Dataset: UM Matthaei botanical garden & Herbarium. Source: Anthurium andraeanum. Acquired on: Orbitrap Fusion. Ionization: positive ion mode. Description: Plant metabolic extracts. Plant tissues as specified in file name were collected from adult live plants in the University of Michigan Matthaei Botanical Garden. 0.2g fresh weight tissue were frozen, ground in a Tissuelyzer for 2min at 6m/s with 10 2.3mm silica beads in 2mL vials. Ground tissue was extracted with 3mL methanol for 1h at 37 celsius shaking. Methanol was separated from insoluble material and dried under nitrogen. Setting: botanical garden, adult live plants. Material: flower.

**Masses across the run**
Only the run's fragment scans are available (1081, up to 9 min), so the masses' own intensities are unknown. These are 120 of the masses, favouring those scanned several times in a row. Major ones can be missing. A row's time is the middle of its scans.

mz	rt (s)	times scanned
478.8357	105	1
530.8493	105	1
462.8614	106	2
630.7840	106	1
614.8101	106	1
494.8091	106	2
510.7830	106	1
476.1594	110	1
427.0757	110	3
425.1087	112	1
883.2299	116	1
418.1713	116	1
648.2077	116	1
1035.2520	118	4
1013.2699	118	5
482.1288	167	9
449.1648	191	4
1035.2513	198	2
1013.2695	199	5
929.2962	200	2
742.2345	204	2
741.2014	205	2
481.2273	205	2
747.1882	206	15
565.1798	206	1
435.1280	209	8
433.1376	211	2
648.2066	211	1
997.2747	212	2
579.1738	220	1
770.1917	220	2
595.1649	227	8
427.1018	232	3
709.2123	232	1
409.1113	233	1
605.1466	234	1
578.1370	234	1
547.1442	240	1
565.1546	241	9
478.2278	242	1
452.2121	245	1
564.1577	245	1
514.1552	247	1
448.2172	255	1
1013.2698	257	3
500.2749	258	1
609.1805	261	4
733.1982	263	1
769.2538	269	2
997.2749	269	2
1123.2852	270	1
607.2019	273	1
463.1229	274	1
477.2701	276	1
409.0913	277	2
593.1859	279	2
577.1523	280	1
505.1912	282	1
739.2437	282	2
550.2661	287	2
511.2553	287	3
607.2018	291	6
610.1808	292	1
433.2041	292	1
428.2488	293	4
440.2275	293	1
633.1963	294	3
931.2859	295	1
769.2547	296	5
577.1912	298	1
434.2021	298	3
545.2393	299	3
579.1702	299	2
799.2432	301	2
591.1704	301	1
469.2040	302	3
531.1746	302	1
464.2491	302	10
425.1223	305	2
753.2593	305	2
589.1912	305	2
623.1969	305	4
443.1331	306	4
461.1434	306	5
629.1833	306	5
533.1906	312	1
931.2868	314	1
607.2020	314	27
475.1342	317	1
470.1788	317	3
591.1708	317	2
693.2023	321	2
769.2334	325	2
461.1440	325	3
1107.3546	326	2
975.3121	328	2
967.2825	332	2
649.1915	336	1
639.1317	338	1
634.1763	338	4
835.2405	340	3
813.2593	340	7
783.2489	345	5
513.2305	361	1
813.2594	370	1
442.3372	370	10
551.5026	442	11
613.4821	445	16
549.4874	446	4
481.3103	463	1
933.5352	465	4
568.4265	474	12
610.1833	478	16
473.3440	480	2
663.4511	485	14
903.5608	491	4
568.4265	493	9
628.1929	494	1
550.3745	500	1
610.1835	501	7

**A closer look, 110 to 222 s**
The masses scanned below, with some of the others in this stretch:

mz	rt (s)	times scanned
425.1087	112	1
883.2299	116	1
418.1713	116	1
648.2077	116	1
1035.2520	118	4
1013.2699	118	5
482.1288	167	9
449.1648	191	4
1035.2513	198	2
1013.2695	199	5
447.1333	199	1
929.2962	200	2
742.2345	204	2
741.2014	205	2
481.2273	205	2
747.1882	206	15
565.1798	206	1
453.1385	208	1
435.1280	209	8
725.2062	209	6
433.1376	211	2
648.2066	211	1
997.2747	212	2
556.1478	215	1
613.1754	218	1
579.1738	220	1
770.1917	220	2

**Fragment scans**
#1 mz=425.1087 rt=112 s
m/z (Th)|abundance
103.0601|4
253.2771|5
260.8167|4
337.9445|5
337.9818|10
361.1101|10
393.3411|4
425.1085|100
Ion formula probably C19H21O11+. A better scan would help confirm this.

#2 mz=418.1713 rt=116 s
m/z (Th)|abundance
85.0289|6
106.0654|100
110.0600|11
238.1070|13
Likely formula C18H27NO10 ([M+H]+, ion C18H28NO10+). Estimated probability 0.96.
Annotated peaks: 85.0289 C4H5O2+; 106.0654 C7H8N+; 110.0600 C6H8NO+; 238.1070 C12H16NO4+

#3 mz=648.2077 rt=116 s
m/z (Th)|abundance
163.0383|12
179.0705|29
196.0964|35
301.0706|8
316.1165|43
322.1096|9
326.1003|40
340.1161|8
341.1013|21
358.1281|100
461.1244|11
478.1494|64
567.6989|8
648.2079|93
Likely formula C34H33NO12 ([M+H]+, ion C34H34NO12+). Estimated probability 0.91.
Annotated peaks: 163.0383 C9H7O3+; 179.0705 C10H11O3+; 196.0964 C10H14NO3+; 301.0706 C16H13O6+; 316.1165 C14H20O8+•; 326.1003 C15H18O8+•; 341.1013 C19H17O6+; 358.1281 C19H20NO6+; 461.1244 C26H21O8+; 478.1494 C26H24NO8+; 648.2079 C34H34NO12+ precursor

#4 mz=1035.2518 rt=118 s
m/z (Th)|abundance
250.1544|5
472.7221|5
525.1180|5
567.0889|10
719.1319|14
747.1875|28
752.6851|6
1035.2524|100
Likely formula C51H48O22 ([M+Na]+, ion C51H48NaO22+). A better scan would help confirm this. Estimated probability 0.79.

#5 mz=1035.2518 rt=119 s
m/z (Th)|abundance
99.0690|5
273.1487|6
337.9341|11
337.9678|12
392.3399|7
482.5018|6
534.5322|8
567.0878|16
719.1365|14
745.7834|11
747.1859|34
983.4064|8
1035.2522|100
Ion formula probably C51H48NaO22+. A better scan would help confirm this.

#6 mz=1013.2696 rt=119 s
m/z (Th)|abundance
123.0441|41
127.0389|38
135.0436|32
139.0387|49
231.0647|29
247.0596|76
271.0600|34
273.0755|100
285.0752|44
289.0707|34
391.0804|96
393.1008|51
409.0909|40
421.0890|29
Elutes with scan 4, and the two masses fit one molecule, C51H48O22, as [M+Na]+ there and [M+H]+ here. The ion is then C51H49O22+.
Annotated peaks: 123.0441 C7H7O2+; 127.0389 C6H7O3+; 135.0436 C8H7O2+; 139.0387 C7H7O3+; 231.0647 C13H11O4+; 247.0596 C13H11O5+; 271.0600 C15H11O5+; 273.0755 C15H13O5+; 285.0752 C16H13O5+; 289.0707 C15H13O6+; 391.0804 C22H15O7+; 409.0909 C22H17O8+

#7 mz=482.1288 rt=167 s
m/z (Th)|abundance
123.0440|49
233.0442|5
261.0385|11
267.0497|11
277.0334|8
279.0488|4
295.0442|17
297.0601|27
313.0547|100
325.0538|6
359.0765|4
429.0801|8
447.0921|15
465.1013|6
Likely formula C21H20O12 ([M+NH4]+, ion C21H24NO12+). Estimated probability 0.99.
Annotated peaks: 123.0440 C7H7O2+; 233.0442 C12H9O5+; 261.0385 C13H9O6+; 267.0497 C12H11O7+; 277.0334 C13H9O7+; 279.0488 C13H11O7+; 295.0442 C13H11O8+; 297.0601 C13H13O8+; 313.0547 C13H13O9+; 359.0765 C18H15O8+; 429.0801 C21H17O10+ (2 H2O + NH3 lost); 447.0921 C21H19O11+ (H2O + NH3 lost); 465.1013 C21H21O12+ (NH3 lost)

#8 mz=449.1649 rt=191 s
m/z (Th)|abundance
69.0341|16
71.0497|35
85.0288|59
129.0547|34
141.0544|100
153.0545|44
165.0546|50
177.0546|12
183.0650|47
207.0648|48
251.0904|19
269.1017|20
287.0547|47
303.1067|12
Likely formula C19H28O12 ([M+H]+, ion C19H29O12+). Estimated probability 0.99. Class: Organooxygen compounds.
Annotated peaks: 69.0341 C4H5O+; 71.0497 C4H7O+; 85.0288 C4H5O2+; 129.0547 C6H9O3+; 141.0544 C7H9O3+; 153.0545 C8H9O3+; 165.0546 C9H9O3+; 177.0546 C10H9O3+; 183.0650 C9H11O4+; 207.0648 C11H11O4+; 251.0904 C13H15O5+; 269.1017 C13H17O6+; 303.1067 C13H19O8+
Chance of each structure for C19H28O12 [M+H]+: 0.17 COc1cc(O)cc(OC2OC(COC3OC(C)C(O)C(O)C3O)C(O)C(O)C2O)c1 (in silico); 0.83 something else

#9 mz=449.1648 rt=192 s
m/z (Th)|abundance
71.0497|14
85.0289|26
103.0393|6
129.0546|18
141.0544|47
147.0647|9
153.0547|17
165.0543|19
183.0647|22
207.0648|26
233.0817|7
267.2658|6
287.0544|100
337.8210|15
Ion formula probably C19H29O12+. Estimated probability 0.76.
Annotated peaks: 71.0497 C4H7O+; 85.0289 C4H5O2+; 103.0393 C4H7O3+; 129.0546 C6H9O3+; 141.0544 C7H9O3+; 147.0647 C6H11O4+; 153.0547 C8H9O3+; 165.0543 C9H9O3+; 183.0647 C9H11O4+; 207.0648 C11H11O4+; 233.0817 C13H13O4+
Chance of each structure for C19H28O12 [M+H]+: 0.07 COc1ccc(OC2OC(COC3OC(C)C(O)C(O)C3O)C(O)C(O)C2O)c(O)c1; 0.05 COc1cc(OC2OC(COC3OC(C)C(O)C(O)C3O)C(O)C(O)C2O)ccc1O; 0.03 COc1ccc(OC2OC(COC3OC(C)C(O)C(O)C3O)C(O)C(O)C2O)cc1O (in silico); 0.85 something else

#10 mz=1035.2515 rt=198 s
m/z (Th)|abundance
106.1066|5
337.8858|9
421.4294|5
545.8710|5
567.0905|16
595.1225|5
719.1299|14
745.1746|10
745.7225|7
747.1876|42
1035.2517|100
Likely formula C51H48O22 ([M+Na]+, ion C51H48NaO22+). A better scan would help confirm this. Estimated probability 0.79.

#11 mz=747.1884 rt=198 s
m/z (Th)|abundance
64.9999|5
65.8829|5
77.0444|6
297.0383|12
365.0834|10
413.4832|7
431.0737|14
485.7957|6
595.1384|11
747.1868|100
Ion formula probably C36H36NaO16+. Estimated probability 0.70.
Annotated peaks: 64.9999 C2H2NaO+; 365.0834 C15H18NaO9+; 431.0737 C22H16NaO8+; 747.1868 C36H36NaO16+ precursor

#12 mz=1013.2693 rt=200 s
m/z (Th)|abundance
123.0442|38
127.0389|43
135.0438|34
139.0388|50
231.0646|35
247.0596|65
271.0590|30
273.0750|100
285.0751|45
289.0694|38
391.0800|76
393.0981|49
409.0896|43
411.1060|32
Appears at about the same time as scan 10, and together they fit one molecule, C51H48O22, as [M+Na]+ there and [M+H]+ here. So this ion is probably C51H49O22+.
Annotated peaks: 123.0442 C7H7O2+; 127.0389 C6H7O3+; 135.0438 C8H7O2+; 139.0388 C7H7O3+; 231.0646 C13H11O4+; 247.0596 C13H11O5+; 271.0590 C15H11O5+; 273.0750 C15H13O5+; 285.0751 C16H13O5+; 391.0800 C22H15O7+; 393.0981 C22H17O7+; 411.1060 C22H19O8+

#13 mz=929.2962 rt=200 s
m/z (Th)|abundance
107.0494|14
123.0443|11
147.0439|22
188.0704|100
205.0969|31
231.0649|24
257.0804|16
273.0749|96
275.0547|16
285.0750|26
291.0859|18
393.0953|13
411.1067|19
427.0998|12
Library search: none. Formula: undetermined. By mass alone: 123.0443 C7H7O2+, 107.0494 C7H7O+.

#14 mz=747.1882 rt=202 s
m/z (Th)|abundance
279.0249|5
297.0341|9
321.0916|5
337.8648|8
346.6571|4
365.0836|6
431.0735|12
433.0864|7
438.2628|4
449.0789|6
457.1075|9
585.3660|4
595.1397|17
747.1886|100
Likely formula C36H36O16 ([M+Na]+, ion C36H36NaO16+). Estimated probability 0.91. Class: Flavonoids. A better scan would help confirm this.
Annotated peaks: 321.0916 C23H13O2+; 365.0836 C15H18NaO9+; 431.0735 C22H16NaO8+; 747.1886 C36H36NaO16+ precursor
Chance of each structure for C36H36O16 [M+Na]+: 0.09 CC1OC(OC2C(c3ccc(O)c(O)c3)Oc3cc(O)cc(O)c3C2c2c(O)cc(O)c3c2OC(c2ccc(O)c(O)c2)C(O)C3)C(O)C(O)C1O; 0.04 OCC1OC(OC2C(c3ccc(O)cc3)Oc3cc(O)cc(O)c3C2c2c(O)cc(O)c3c2OC(c2ccc(O)c(O)c2)C(O)C3)C(O)C(O)C1O; 0.87 something else

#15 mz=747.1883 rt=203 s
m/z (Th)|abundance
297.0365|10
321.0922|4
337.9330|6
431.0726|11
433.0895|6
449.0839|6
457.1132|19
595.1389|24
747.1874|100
Likely formula C36H36O16 ([M+Na]+, ion C36H36NaO16+). Estimated probability 0.87. Class: Flavonoids. A better scan would help confirm this.
Annotated peaks: 297.0365 C14H10NaO6+; 321.0922 C23H13O2+; 431.0726 C22H16NaO8+; 433.0895 C22H18NaO8+; 449.0839 C22H18NaO9+; 747.1874 C36H36NaO16+ precursor
Chance of each structure for C36H36O16 [M+Na]+: 0.08 CC1OC(OC2C(c3ccc(O)c(O)c3)Oc3cc(O)cc(O)c3C2c2c(O)cc(O)c3c2OC(c2ccc(O)c(O)c2)C(O)C3)C(O)C(O)C1O; 0.04 OCC1OC(OC2C(c3ccc(O)cc3)Oc3cc(O)cc(O)c3C2c2c(O)cc(O)c3c2OC(c2ccc(O)c(O)c2)C(O)C3)C(O)C(O)C1O; 0.88 something else

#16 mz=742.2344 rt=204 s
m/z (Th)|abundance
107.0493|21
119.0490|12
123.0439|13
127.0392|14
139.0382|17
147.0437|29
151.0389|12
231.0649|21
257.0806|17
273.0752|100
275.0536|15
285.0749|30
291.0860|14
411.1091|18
Appears at about the same time as scan 14, and together they fit one molecule, C36H36O16, as [M+Na]+ there and [M+NH4]+ here. [M+NH4]+ of C36H36O16; a weak lead is OCC1OC(OC2Cc3c(O)cc(O)c(C4c5c(O)cc(O)cc5OC(c5ccc(O)cc5)C4O)c3OC2c2ccc(O)c(O)c2)C(O)C(O)C1O or something close to it. Estimated probability 0.50. Class: Flavonoids.
Annotated peaks: 107.0493 C7H7O+; 119.0490 C8H7O+; 123.0439 C7H7O2+; 127.0392 C6H7O3+; 139.0382 C7H7O3+; 147.0437 C9H7O2+; 151.0389 C8H7O3+; 231.0649 C13H11O4+; 257.0806 C15H13O4+; 273.0752 C15H13O5+; 285.0749 C16H13O5+; 291.0860 C15H15O6+; 411.1091 C22H19O8+

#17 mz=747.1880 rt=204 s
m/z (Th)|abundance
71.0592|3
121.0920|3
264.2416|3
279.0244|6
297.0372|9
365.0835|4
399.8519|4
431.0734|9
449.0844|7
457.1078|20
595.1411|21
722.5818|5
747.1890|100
Comes out with scan 16, and the two masses fit one molecule, C36H36O16, as [M+NH4]+ there and [M+Na]+ here. So this ion is probably C36H36NaO16+.
Annotated peaks: 297.0372 C14H10NaO6+; 365.0835 C15H18NaO9+; 431.0734 C22H16NaO8+; 449.0844 C22H18NaO9+; 595.1411 C28H28NaO13+; 747.1890 C36H36NaO16+ precursor
Chance of each structure for C36H36O16 [M+Na]+: 0.10 CC1OC(OC2C(c3ccc(O)c(O)c3)Oc3cc(O)cc(O)c3C2c2c(O)cc(O)c3c2OC(c2ccc(O)c(O)c2)C(O)C3)C(O)C(O)C1O; 0.90 something else

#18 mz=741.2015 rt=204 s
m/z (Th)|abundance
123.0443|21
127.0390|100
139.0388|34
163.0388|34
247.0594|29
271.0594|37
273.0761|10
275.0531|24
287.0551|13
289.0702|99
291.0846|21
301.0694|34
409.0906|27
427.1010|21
Likely formula C36H36O17 ([M+H]+, ion C36H37O17+). Estimated probability 0.99. Class: Flavonoids.
Annotated peaks: 123.0443 C7H7O2+; 127.0390 C6H7O3+; 139.0388 C7H7O3+; 163.0388 C9H7O3+; 247.0594 C13H11O5+; 271.0594 C15H11O5+; 273.0761 C15H13O5+; 287.0551 C15H11O6+; 289.0702 C15H13O6+; 301.0694 C16H13O6+; 409.0906 C22H17O8+; 427.1010 C22H19O9+
Chance of each structure for C36H36O17 [M+H]+: 0.06 7-O-Glucopyranosylcatechin-(4alpha->8)-catechin, OCC1OC(Oc2cc(O)c3c(c2)OC(c2ccc(O)c(O)c2)C(O)C3c2c(O)cc(O)c3c2OC(c2ccc(O)c(O)c2)C(O)C3)C(O)C(O)C1O; 0.05 OCC1OC(OC2C(c3ccc(O)c(O)c3)Oc3cc(O)cc(O)c3C2c2c(O)cc(O)c3c2OC(c2ccc(O)c(O)c2)C(O)C3)C(O)C(O)C1O; 0.89 something else

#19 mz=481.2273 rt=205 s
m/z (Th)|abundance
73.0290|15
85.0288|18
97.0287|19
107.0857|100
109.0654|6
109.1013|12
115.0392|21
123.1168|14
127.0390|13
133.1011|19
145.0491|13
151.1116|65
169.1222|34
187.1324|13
Ion formula C21H37O12+; adduct and structure open. Estimated probability 1.00.
Annotated peaks: 73.0290 C3H5O2+; 85.0288 C4H5O2+; 97.0287 C5H5O2+; 107.0857 C8H11+; 109.0654 C7H9O+; 109.1013 C8H13+; 115.0392 C5H7O3+; 123.1168 C9H15+; 127.0390 C6H7O3+; 133.1011 C10H13+; 145.0491 C6H9O4+; 151.1116 C10H15O+; 169.1222 C10H17O2+; 187.1324 C10H19O3+

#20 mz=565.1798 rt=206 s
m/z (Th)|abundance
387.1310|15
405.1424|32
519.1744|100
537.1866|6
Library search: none. Formula candidates: C27H30N2NaO10+ 0.17. Precursor loses CH2O2 to 519.1744.

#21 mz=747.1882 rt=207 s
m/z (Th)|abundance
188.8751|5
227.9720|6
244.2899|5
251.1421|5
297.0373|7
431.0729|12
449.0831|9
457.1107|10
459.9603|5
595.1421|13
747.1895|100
Comes out with scan 16, and the two masses fit one molecule, C36H36O16, as [M+NH4]+ there and [M+Na]+ here. So this ion is probably C36H36NaO16+.
Annotated peaks: 297.0373 C14H10NaO6+; 431.0729 C22H16NaO8+; 449.0831 C22H18NaO9+; 457.1107 C21H22NaO10+; 747.1895 C36H36NaO16+ precursor

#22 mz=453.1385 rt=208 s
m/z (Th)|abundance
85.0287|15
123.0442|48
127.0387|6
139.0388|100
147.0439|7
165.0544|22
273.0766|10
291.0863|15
Likely formula C21H24O11 ([M+H]+, ion C21H25O11+). Estimated probability 0.97. Class: Flavonoids.
Annotated peaks: 85.0287 C4H5O2+; 123.0442 C7H7O2+; 127.0387 C6H7O3+; 139.0388 C7H7O3+; 147.0439 C9H7O2+; 165.0544 C9H9O3+; 273.0766 C15H13O5+; 291.0863 C15H15O6+
Chance of each structure for C21H24O11 [M+H]+: 0.50 Catechin 7-O-glucopyranoside, OCC1OC(Oc2cc(O)c3c(c2)OC(c2ccc(O)c(O)c2)C(O)C3)C(O)C(O)C1O; 0.17 Catechin-5-O-glucoside, OCC1OC(Oc2cc(O)cc3c2CC(O)C(c2ccc(O)c(O)c2)O3)C(O)C(O)C1O; 0.07 Catechin 4'-O-glucopyranoside, OCC1OC(Oc2ccc(C3Oc4cc(O)cc(O)c4CC3O)cc2O)C(O)C(O)C1O; 0.05 Catechin 3'-glucoside, OCC1OC(Oc2cc(C3Oc4cc(O)cc(O)c4CC3O)ccc2O)C(O)C(O)C1O; 0.21 something else

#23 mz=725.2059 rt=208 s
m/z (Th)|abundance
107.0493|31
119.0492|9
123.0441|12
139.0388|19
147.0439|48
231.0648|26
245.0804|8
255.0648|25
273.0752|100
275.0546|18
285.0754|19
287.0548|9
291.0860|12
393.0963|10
Likely formula C36H36O16 ([M+H]+, ion C36H37O16+). Estimated probability 1.00. Class: Flavonoids.
Annotated peaks: 107.0493 C7H7O+; 119.0492 C8H7O+; 123.0441 C7H7O2+; 139.0388 C7H7O3+; 147.0439 C9H7O2+; 231.0648 C13H11O4+; 245.0804 C14H13O4+; 255.0648 C15H11O4+; 273.0752 C15H13O5+; 275.0546 C14H11O6+; 285.0754 C16H13O5+; 287.0548 C15H11O6+; 291.0860 C15H15O6+; 393.0963 C22H17O7+
Chance of each structure for C36H36O16 [M+H]+: 0.09 OCC1OC(OC2Cc3c(O)cc(O)c(C4c5c(O)cc(O)cc5OC(c5ccc(O)cc5)C4O)c3OC2c2ccc(O)c(O)c2)C(O)C(O)C1O; 0.04 OCC1OC(OC2C(c3ccc(O)cc3)Oc3cc(O)cc(O)c3C2c2c(O)cc(O)c3c2OC(c2ccc(O)c(O)c2)C(O)C3)C(O)C(O)C1O; 0.87 something else

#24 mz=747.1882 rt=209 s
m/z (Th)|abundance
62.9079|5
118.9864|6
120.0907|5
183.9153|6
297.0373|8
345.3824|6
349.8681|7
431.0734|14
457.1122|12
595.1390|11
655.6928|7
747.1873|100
Elutes with scan 16, and the two masses fit one molecule, C36H36O16, as [M+NH4]+ there and [M+Na]+ here. That would make the ion C36H36NaO16+.
Annotated peaks: 297.0373 C14H10NaO6+; 431.0734 C22H16NaO8+; 747.1873 C36H36NaO16+ precursor

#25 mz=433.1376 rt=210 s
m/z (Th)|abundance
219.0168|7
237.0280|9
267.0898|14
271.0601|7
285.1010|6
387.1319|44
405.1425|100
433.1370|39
Likely metal adduct ion. Estimated probability 0.78.

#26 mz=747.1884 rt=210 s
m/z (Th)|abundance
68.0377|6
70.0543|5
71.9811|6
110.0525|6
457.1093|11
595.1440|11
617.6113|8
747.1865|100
Appears at about the same time as scan 16, and the two masses fit one molecule, C36H36O16, as [M+NH4]+ there and [M+Na]+ here. That would make the ion C36H36NaO16+.
Annotated peaks: 457.1093 C21H22NaO10+; 747.1865 C36H36NaO16+ precursor

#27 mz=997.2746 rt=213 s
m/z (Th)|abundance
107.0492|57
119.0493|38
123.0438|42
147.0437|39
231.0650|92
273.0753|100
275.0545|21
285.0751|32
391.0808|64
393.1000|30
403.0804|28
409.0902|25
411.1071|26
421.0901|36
Likely formula C51H48O21 ([M+H]+, ion C51H49O21+). Estimated probability 0.87. Class: Flavonoids.
Annotated peaks: 107.0492 C7H7O+; 119.0493 C8H7O+; 123.0438 C7H7O2+; 147.0437 C9H7O2+; 231.0650 C13H11O4+; 273.0753 C15H13O5+; 275.0545 C14H11O6+; 285.0751 C16H13O5+; 391.0808 C22H15O7+; 403.0804 C23H15O7+; 409.0902 C22H17O8+; 411.1071 C22H19O8+; 421.0901 C23H17O8+

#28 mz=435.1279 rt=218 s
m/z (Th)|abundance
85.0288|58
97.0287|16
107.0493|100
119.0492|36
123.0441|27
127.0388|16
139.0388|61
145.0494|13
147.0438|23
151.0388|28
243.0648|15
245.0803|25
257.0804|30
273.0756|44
Ion formula C21H23O10+; adduct and structure open. Estimated probability 1.00.
Annotated peaks: 85.0288 C4H5O2+; 97.0287 C5H5O2+; 107.0493 C7H7O+; 119.0492 C8H7O+; 123.0441 C7H7O2+; 127.0388 C6H7O3+; 139.0388 C7H7O3+; 145.0494 C6H9O4+; 147.0438 C9H7O2+; 151.0388 C8H7O3+; 243.0648 C14H11O4+; 245.0803 C14H13O4+; 257.0804 C15H13O4+; 273.0756 C15H13O5+
Chance of each structure: 0.11 Leucopelargonidin 3-O-glucoside, OCC1OC(OC2C(O)c3c(O)cc(O)cc3OC2c2ccc(O)cc2)C(O)C(O)C1O as [M+H-H2O]+; 0.03 OCC1OC(OC2=Cc3c(O)cc(O)cc3OC2c2ccc(O)cc2)C(O)C(O)C1O as [M+H]+; 0.86 something else

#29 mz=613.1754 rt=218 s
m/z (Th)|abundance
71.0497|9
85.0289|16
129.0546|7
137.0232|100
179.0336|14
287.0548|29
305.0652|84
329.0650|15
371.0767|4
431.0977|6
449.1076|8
Likely formula C27H32O16 ([M+H]+, ion C27H33O16+). Estimated probability 0.98.
Annotated peaks: 71.0497 C4H7O+; 85.0289 C4H5O2+; 129.0546 C6H9O3+; 137.0232 C7H5O3+; 179.0336 C9H7O4+; 287.0548 C15H11O6+; 305.0652 C15H13O7+; 329.0650 C17H13O7+; 371.0767 C19H15O8+; 431.0977 C21H19O10+; 449.1076 C21H21O11+
Chance of each structure for C27H32O16 [M+H]+: 0.06 CC1OC(OCC2OC(OC3=C(c4ccc(O)c(O)c4)Oc4cc(O)cc(O)c4C3O)C(O)C(O)C2O)C(O)C(O)C1O; 0.04 CC1OC(OCC2OC(OC3=Cc4c(O)cc(O)cc4OC3c3cc(O)c(O)c(O)c3)C(O)C(O)C2O)C(O)C(O)C1O; 0.90 something else

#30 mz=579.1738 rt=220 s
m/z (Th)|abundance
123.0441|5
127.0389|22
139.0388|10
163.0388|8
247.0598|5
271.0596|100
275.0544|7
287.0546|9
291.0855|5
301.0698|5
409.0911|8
Likely formula C27H30O14 ([M+H]+, ion C27H31O14+). Estimated probability 0.95.
Annotated peaks: 123.0441 C7H7O2+; 127.0389 C6H7O3+; 139.0388 C7H7O3+; 163.0388 C9H7O3+; 247.0598 C13H11O5+; 271.0596 C15H11O5+; 275.0544 C14H11O6+; 287.0546 C15H11O6+; 291.0855 C15H15O6+; 301.0698 C16H13O6+

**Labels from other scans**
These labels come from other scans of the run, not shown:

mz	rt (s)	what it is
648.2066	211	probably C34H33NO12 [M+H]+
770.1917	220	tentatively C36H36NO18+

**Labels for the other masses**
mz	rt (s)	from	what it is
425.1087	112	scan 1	tentatively C19H21O11+
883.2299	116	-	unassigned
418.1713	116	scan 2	probably C18H27NO10 [M+H]+
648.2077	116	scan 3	probably C34H33NO12 [M+H]+
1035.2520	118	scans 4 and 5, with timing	probably [M+Na]+ of the molecule that gives 1013.2699 (C51H48O22)
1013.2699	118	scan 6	probably C51H48O22 [M+H]+
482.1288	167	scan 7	probably C21H20O12 [M+NH4]+
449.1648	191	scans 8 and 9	probably C19H28O12 [M+H]+
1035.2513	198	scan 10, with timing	probably [M+Na]+ of the molecule that gives 1013.2695 (C51H48O22)
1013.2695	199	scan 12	probably C51H48O22 [M+H]+
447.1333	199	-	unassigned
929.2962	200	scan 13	unassigned
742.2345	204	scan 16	tentatively OCC1OC(OC2Cc3c(O)cc(O)c(C4c5c(O)cc(O)cc5OC(c5ccc(O)cc5)C4O)c3OC2c2ccc(O)c(O)c2)C(O)C(O)C1O or an isomer, C36H36O16 [M+NH4]+
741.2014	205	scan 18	probably C36H36O17 [M+H]+
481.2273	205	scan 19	C21H37O12+
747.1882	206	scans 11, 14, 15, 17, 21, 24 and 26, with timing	probably [M+Na]+ of the molecule that gives 742.2345 (C36H36O16)
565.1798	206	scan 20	unassigned
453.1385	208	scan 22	probably C21H24O11 [M+H]+
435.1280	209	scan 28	C21H23O10+
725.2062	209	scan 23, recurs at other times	probably C36H36O16 [M+H]+ (perhaps background, or a peak's tail)
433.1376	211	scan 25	probably a metal adduct ion
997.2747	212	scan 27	probably C51H48O21 [M+H]+
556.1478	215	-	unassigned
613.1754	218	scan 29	probably C27H32O16 [M+H]+
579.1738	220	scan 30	probably C27H30O14 [M+H]+

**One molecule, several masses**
- At 118 s, 2 masses probably come from one molecule, C51H48O22: 1013.2699 [M+H]+ and 1035.2520 [M+Na]+.
- At 199 s, 2 masses probably come from one molecule, C51H48O22: 1013.2695 [M+H]+ and 1035.2513 [M+Na]+.
- At 204 s, 2 masses probably come from one molecule, tentatively OCC1OC(OC2Cc3c(O)cc(O)c(C4c5c(O)cc(O)cc5OC(c5ccc(O)cc5)C4O)c3OC2c2ccc(O)c(O)c2)C(O)C(O)C1O or an isomer (C36H36O16): 742.2345 [M+NH4]+ and 747.1882 [M+Na]+.